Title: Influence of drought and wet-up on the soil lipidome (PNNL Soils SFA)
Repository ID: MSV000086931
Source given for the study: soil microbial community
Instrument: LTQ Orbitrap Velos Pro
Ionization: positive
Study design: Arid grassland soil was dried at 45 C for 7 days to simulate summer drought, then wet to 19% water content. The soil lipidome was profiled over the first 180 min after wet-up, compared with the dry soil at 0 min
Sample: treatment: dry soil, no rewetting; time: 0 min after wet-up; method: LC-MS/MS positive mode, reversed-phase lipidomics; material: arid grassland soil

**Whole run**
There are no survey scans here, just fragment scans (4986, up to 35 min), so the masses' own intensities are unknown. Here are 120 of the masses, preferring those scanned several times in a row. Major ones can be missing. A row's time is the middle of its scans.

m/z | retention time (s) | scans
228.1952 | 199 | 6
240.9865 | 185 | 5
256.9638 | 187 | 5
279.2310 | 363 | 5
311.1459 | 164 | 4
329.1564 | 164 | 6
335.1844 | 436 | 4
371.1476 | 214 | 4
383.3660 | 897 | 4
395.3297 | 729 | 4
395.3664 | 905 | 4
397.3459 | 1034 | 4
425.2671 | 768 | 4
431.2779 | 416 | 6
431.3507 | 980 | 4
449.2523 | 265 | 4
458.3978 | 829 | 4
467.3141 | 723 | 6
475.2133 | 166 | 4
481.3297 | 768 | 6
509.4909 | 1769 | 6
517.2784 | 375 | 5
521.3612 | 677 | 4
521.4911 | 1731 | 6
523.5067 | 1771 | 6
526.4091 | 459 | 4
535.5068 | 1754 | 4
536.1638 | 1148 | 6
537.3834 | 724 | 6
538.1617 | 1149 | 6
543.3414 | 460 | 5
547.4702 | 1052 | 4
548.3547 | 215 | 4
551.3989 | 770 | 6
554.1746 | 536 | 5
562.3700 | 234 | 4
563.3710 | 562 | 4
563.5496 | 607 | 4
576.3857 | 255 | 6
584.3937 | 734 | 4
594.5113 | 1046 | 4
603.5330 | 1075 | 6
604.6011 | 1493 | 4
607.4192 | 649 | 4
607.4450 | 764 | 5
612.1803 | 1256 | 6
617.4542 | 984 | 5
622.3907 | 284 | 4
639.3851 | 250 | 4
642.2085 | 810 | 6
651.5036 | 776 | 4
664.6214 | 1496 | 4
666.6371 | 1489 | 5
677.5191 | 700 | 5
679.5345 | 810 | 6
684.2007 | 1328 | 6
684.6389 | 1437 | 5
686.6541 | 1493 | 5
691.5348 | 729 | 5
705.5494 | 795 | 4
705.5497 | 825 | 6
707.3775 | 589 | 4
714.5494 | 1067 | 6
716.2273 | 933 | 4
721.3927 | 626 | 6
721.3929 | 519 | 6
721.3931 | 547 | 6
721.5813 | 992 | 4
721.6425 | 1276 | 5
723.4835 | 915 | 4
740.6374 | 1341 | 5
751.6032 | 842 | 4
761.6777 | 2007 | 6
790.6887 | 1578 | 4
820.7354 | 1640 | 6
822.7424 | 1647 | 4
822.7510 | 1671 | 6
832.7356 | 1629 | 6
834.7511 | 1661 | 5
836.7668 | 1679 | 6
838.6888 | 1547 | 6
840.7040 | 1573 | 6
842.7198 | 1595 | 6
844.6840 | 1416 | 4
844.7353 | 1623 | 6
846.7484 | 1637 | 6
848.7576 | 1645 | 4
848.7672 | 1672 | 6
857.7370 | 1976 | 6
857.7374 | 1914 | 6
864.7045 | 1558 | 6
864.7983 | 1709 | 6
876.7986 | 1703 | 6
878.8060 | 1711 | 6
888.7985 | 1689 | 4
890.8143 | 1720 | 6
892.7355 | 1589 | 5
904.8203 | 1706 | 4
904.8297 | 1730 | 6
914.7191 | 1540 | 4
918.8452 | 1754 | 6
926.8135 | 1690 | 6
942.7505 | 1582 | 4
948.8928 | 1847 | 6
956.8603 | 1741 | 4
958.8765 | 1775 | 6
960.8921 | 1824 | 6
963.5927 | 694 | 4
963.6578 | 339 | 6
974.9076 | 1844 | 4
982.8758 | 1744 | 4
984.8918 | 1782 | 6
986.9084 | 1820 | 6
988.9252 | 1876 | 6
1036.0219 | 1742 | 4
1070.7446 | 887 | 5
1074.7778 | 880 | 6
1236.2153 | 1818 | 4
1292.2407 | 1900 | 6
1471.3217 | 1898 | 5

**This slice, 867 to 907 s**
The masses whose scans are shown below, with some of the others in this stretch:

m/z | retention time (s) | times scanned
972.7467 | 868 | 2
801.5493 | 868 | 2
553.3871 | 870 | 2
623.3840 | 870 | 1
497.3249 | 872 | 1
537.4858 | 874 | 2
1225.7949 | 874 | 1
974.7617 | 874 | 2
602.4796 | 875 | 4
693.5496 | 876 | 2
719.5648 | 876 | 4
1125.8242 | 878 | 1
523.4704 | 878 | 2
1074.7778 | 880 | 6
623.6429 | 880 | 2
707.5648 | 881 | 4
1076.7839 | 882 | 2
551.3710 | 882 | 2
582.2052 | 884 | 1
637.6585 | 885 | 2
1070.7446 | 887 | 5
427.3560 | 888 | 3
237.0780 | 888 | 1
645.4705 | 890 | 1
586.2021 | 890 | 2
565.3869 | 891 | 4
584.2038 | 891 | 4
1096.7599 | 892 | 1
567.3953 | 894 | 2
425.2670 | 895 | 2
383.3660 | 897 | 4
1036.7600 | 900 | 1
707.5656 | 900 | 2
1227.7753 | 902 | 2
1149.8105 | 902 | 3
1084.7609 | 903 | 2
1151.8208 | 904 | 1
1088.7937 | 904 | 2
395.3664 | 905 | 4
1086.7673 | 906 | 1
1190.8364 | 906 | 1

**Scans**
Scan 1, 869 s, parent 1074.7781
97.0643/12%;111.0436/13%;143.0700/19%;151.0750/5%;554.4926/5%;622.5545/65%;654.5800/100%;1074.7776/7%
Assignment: Small ions: 143.0700 C7H11O3+, 111.0436 C6H7O2+. No formula scored well. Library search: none.

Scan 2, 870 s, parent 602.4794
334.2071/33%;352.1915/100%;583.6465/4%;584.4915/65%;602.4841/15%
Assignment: Tentative composition C34H68NO5S+. This scan alone may not settle the call. Some main peaks are unassigned, so the spectrum may be mixed.

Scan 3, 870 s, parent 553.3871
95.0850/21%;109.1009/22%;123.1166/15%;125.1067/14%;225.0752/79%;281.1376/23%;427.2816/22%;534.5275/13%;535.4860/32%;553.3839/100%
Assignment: C35H53O5+; most likely C35H52O5 as [M+H]+. No structure assigned.
Peak formulas, by exact mass: 553.3839 C35H53O5+ precursor; 427.2816 C27H39O4+ (C8H14O lost); 281.1376 C15H21O5+; 225.0752 C11H13O5+; 123.1166 C9H15+; 109.1009 C8H13+; 95.0850 C7H11+

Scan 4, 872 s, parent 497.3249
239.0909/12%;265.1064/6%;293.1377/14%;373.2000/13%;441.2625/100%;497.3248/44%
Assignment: Formula only (level 4): ion C31H45O5+; adduct uncertain.
Peak formulas, by exact mass: 497.3248 C31H45O5+ precursor; 441.2625 C27H37O5+ (C4H8 lost); 373.2000 C22H29O5+ (C9H16 lost); 293.1377 C16H21O5+; 265.1064 C14H17O5+; 239.0909 C12H15O5+

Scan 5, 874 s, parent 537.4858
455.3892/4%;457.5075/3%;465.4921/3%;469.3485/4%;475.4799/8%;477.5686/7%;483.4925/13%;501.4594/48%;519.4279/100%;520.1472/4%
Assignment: The ion is C34H65O4+. This scan alone may not settle the call. Some main peaks are unassigned, so the spectrum may be mixed.

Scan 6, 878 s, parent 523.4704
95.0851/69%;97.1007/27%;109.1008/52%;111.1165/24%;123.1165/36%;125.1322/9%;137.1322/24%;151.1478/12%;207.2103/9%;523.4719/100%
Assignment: The ion is C33H63O4+.
Peak formulas, by exact mass: 523.4719 C33H63O4+ precursor; 207.2103 C15H27+; 151.1478 C11H19+; 137.1322 C10H17+; 125.1322 C9H17+; 123.1165 C9H15+; 111.1165 C8H15+; 109.1008 C8H13+; 97.1007 C7H13+; 95.0851 C7H11+

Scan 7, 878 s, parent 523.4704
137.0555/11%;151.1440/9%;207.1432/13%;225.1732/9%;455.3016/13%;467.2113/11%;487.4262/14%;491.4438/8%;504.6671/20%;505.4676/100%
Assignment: The ion is C33H63O4+. This scan alone may not settle the call.

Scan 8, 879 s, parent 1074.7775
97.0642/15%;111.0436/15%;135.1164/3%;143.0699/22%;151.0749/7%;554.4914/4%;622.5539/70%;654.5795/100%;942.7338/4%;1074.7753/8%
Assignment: Small ions: 143.0699 C7H11O3+, 111.0436 C6H7O2+. No formula scored well. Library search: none.

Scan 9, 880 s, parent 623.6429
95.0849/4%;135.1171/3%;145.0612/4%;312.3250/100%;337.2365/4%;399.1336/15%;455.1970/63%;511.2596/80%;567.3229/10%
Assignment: Tentative composition C40H83N2O2+. This scan alone may not settle the call. Some main peaks are unassigned, so the spectrum may be mixed.

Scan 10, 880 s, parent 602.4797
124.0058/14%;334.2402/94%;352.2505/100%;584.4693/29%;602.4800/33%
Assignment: Tentative composition C34H68NO5S+. This scan alone may not settle the call.
Peak formulas, by exact mass: 602.4800 C34H68NO5S+ precursor; 584.4693 C34H66NO4S+ (H2O lost); 352.2505 C17H38NO4S+; 334.2402 C17H36NO3S+; 124.0058 C2H6NO3S+

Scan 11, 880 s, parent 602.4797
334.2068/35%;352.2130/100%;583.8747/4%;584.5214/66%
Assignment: Tentative composition C34H68NO5S+. This scan alone may not settle the call.

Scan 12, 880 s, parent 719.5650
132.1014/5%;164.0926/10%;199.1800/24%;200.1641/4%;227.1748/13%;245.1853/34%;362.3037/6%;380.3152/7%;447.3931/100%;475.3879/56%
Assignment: Small ions: 164.0926 C7H10N5+, 132.1014 C6H14NO2+. Candidate ion formulas, none certain: C41H75N4O6+, score 0.12; C39H80N2O7P+, score 0.10. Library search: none.

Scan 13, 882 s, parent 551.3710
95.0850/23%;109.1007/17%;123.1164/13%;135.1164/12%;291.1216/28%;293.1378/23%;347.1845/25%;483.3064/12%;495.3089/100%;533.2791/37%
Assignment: Mass differences fit C4H8 to 495.3089. Small ions: 135.1164 C10H15+, 123.1164 C9H15+, 109.1007 C8H13+, 95.0850 C7H11+. No formula scored well. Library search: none.

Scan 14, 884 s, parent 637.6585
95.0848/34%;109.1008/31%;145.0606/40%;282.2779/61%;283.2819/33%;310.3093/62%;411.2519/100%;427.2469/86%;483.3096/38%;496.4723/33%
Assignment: Small ions: 145.0606 C5H9N2O3+, 109.1008 C8H13+, 95.0848 C7H11+. No formula scored well. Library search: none.

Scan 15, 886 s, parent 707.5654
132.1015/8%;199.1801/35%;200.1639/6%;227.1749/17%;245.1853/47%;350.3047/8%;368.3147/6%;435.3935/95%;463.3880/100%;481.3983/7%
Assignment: Small ions: 132.1015 C6H14NO2+. Candidate ion formulas, none certain: C38H80N2O7P+, score 0.10. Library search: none.

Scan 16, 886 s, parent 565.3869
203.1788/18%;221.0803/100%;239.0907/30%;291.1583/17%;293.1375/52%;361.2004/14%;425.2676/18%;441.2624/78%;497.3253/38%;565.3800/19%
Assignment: C36H53O5+; most likely C36H52O5 as [M+H]+. No structure assigned.
Peak formulas, by exact mass: 497.3253 C31H45O5+ (C5H8 lost); 441.2624 C27H37O5+ (C9H16 lost); 425.2676 C27H37O4+ (C9H16O lost); 361.2004 C21H29O5+; 293.1375 C16H21O5+; 291.1583 C17H23O4+; 239.0907 C12H15O5+; 221.0803 C12H13O4+; 203.1788 C15H23+
Possible structures for C36H52O5 [M+H]+ (probability): CCC(C)C(=O)C12C(=O)C3=C(OC(C)(C)C4OC34)C(CC=C(C)C)(CC(CC=C(C)C)C1(C)CCC=C(C)C)C2=O (in silico), p=14%; not listed, p=86%

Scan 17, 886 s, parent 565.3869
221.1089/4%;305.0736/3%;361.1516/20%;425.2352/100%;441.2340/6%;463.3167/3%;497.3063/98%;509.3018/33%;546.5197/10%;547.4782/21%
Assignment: Tentative composition C36H53O5+. This scan alone may not settle the call. Some main peaks are unassigned, so the spectrum may be mixed.

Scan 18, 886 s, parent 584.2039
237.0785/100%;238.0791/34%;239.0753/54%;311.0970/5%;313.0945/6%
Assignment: Candidate ion formulas, none certain: C29H34N3O8S+, score 0.16. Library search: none.

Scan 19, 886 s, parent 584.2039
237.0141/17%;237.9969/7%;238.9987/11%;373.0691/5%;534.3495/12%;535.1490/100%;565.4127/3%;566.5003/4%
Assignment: Candidate ion formulas, none certain: C29H34N3O8S+, score 0.12. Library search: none.

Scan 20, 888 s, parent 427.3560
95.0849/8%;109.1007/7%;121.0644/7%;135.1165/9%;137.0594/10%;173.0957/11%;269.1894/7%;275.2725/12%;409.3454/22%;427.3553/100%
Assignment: The ion is C29H47O2+.
Peak formulas, by exact mass: 427.3553 C29H47O2+ precursor; 409.3454 C29H45O+ (H2O lost); 275.2725 C20H35+ (C9H12O2 lost); 269.1894 C19H25O+ (C10H22O lost); 173.0957 C12H13O+; 137.0594 C8H9O2+; 135.1165 C10H15+; 121.0644 C8H9O+; 109.1007 C8H13+; 95.0849 C7H11+

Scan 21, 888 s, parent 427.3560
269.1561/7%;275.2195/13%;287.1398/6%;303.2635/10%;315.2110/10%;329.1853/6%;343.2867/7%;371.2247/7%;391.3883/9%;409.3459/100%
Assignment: The ion is C29H47O2+.
Peak formulas, by exact mass: 409.3459 C29H45O+ (H2O lost)

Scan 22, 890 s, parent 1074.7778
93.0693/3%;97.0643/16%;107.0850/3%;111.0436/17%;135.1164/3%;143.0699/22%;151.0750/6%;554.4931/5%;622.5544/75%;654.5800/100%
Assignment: Small ions: 143.0699 C7H11O3+, 111.0436 C6H7O2+. No formula scored well. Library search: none.

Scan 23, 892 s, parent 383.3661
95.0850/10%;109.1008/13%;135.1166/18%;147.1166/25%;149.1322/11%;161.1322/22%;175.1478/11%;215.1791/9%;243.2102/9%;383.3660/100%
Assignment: The ion is C28H47+.
Peak formulas, by exact mass: 383.3660 C28H47+ precursor; 243.2102 C18H27+ (C10H20 lost); 215.1791 C16H23+ (C12H24 lost); 175.1478 C13H19+; 161.1322 C12H17+; 149.1322 C11H17+; 147.1166 C11H15+; 135.1166 C10H15+; 109.1008 C8H13+; 95.0850 C7H11+
Possible structures (probability): Campesterol, CC(C)C(C)CCC(C)C1CCC2C3CC=C4CC(O)CCC4(C)C3CCC12C as [M+H-H2O]+, p=26%; 6alpha-hydroxycampestanol, CC(C)C(C)CCC(C)C1CCC2C3CC(O)C4CC(O)CCC4(C)C3CCC12C as [M+H-2H2O]+, p=4%; not listed, p=70%

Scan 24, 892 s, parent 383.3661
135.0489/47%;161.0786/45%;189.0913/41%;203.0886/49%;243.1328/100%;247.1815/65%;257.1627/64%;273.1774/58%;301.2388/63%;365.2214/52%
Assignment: The ion is C28H47+. This scan alone may not settle the call. Some main peaks are unassigned, so the spectrum may be mixed.

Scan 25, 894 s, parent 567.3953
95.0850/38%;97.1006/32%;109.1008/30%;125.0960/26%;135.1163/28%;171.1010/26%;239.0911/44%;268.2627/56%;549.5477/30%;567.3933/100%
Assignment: Small ions: 171.1010 C9H15O3+, 135.1163 C10H15+, 125.0960 C8H13O+, 109.1008 C8H13+, 97.1006 C7H13+, 95.0850 C7H11+. No formula scored well. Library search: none.

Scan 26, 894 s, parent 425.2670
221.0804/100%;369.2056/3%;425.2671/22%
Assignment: Tentative composition C27H37O4+.
Peak formulas, by exact mass: 425.2671 C27H37O4+ precursor; 221.0804 C12H13O4+

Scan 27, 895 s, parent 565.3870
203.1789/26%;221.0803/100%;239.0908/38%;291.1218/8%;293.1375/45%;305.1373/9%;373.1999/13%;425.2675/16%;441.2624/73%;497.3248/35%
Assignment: C36H53O5+; most likely C36H52O5 as [M+H]+. No structure assigned.
Peak formulas, by exact mass: 497.3248 C31H45O5+ (C5H8 lost); 441.2624 C27H37O5+ (C9H16 lost); 425.2675 C27H37O4+ (C9H16O lost); 373.1999 C22H29O5+ (C14H24 lost); 305.1373 C17H21O5+; 293.1375 C16H21O5+; 291.1218 C16H19O5+; 239.0908 C12H15O5+; 221.0803 C12H13O4+; 203.1789 C15H23+
Possible structures for C36H52O5 [M+H]+ (probability): CCC(C)C(=O)C12C(=O)C3=C(OC(C)(C)C4OC34)C(CC=C(C)C)(CC(CC=C(C)C)C1(C)CCC=C(C)C)C2=O (in silico), p=14%; not listed, p=86%

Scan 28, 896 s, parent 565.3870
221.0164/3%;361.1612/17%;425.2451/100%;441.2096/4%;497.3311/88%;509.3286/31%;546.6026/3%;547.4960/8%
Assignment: Tentative composition C36H53O5+. This scan alone may not settle the call. Some main peaks are unassigned, so the spectrum may be mixed.

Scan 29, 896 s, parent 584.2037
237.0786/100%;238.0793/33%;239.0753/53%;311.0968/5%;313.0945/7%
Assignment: Candidate ion formulas, none certain: C29H34N3O8S+, score 0.15. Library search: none.

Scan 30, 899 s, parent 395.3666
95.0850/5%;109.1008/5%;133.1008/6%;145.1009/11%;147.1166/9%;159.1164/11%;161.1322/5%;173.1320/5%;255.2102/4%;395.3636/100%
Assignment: Candidate ion formulas, none certain: C29H47+, score 0.87. Under C29H47+: peaks explained: 255.2102 C19H27+, 173.1320 C13H17+, 161.1322 C12H17+, 159.1164 C12H15+, 147.1166 C11H15+, 145.1009 C11H13+, 133.1008 C10H13+, 109.1008 C8H13+, 95.0850 C7H11+. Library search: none.

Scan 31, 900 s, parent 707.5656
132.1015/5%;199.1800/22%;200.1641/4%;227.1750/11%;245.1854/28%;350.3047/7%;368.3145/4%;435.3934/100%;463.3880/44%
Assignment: Small ions: 132.1015 C6H14NO2+. Candidate ion formulas, none certain: C38H80N2O7P+, score 0.18. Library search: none.

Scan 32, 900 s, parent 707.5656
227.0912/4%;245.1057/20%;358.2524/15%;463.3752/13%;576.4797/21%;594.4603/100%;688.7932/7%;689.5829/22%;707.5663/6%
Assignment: Candidate ion formulas, none certain: C38H80N2O7P+, score 0.16. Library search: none.

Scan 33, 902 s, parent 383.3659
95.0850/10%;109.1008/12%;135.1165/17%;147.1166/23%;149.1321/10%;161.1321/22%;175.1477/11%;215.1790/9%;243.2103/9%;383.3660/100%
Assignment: The ion is C28H47+.
Peak formulas, by exact mass: 383.3660 C28H47+ precursor; 243.2103 C18H27+ (C10H20 lost); 215.1790 C16H23+ (C12H24 lost); 175.1477 C13H19+; 161.1321 C12H17+; 149.1321 C11H17+; 147.1166 C11H15+; 135.1165 C10H15+; 109.1008 C8H13+; 95.0850 C7H11+
Possible structures (probability): Campesterol, CC(C)C(C)CCC(C)C1CCC2C3CC=C4CC(O)CCC4(C)C3CCC12C as [M+H-H2O]+, p=26%; 6alpha-hydroxycampestanol, CC(C)C(C)CCC(C)C1CCC2C3CC(O)C4CC(O)CCC4(C)C3CCC12C as [M+H-2H2O]+, p=4%; not listed, p=70%

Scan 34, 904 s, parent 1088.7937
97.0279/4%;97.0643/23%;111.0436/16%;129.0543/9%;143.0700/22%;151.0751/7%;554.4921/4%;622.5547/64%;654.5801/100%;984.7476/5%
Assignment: Small ions: 143.0700 C7H11O3+, 129.0543 C6H9O3+, 111.0436 C6H7O2+. No formula scored well. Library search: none.

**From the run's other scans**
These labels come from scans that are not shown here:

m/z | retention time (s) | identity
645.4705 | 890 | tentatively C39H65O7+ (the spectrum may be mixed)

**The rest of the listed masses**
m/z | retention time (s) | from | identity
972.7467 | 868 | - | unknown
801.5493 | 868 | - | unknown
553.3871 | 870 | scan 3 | probably C35H52O5 [M+H]+
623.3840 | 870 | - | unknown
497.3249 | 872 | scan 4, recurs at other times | C31H45O5+ (perhaps background, or a peak's tail)
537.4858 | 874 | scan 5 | probably C34H65O4+ (the spectrum may be mixed)
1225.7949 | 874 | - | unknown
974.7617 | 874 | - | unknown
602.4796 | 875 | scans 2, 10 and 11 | tentatively C34H68NO5S+ (the spectrum may be mixed)
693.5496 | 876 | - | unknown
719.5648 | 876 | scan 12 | unknown
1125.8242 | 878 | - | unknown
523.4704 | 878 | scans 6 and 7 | C33H63O4+
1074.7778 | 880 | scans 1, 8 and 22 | unknown
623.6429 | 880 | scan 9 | tentatively C40H83N2O2+ (the spectrum may be mixed)
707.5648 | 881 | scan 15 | unknown
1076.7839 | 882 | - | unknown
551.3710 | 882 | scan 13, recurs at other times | unknown (perhaps background, or a peak's tail)
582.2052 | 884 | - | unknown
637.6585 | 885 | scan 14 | unknown
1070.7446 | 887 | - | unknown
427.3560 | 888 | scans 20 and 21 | C29H47O2+
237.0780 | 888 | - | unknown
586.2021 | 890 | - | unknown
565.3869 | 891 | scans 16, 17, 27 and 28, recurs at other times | probably C36H52O5 [M+H]+ (perhaps background, or a peak's tail)
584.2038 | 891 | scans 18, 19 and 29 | unknown
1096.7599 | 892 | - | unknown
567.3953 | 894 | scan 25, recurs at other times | unknown (perhaps background, or a peak's tail)
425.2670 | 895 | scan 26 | tentatively C27H37O4+
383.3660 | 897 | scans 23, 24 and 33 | C28H47+
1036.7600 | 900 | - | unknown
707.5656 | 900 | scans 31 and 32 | unknown
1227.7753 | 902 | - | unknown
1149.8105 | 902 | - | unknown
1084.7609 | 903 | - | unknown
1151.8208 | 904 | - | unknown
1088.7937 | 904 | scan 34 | unknown
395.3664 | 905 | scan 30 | unknown
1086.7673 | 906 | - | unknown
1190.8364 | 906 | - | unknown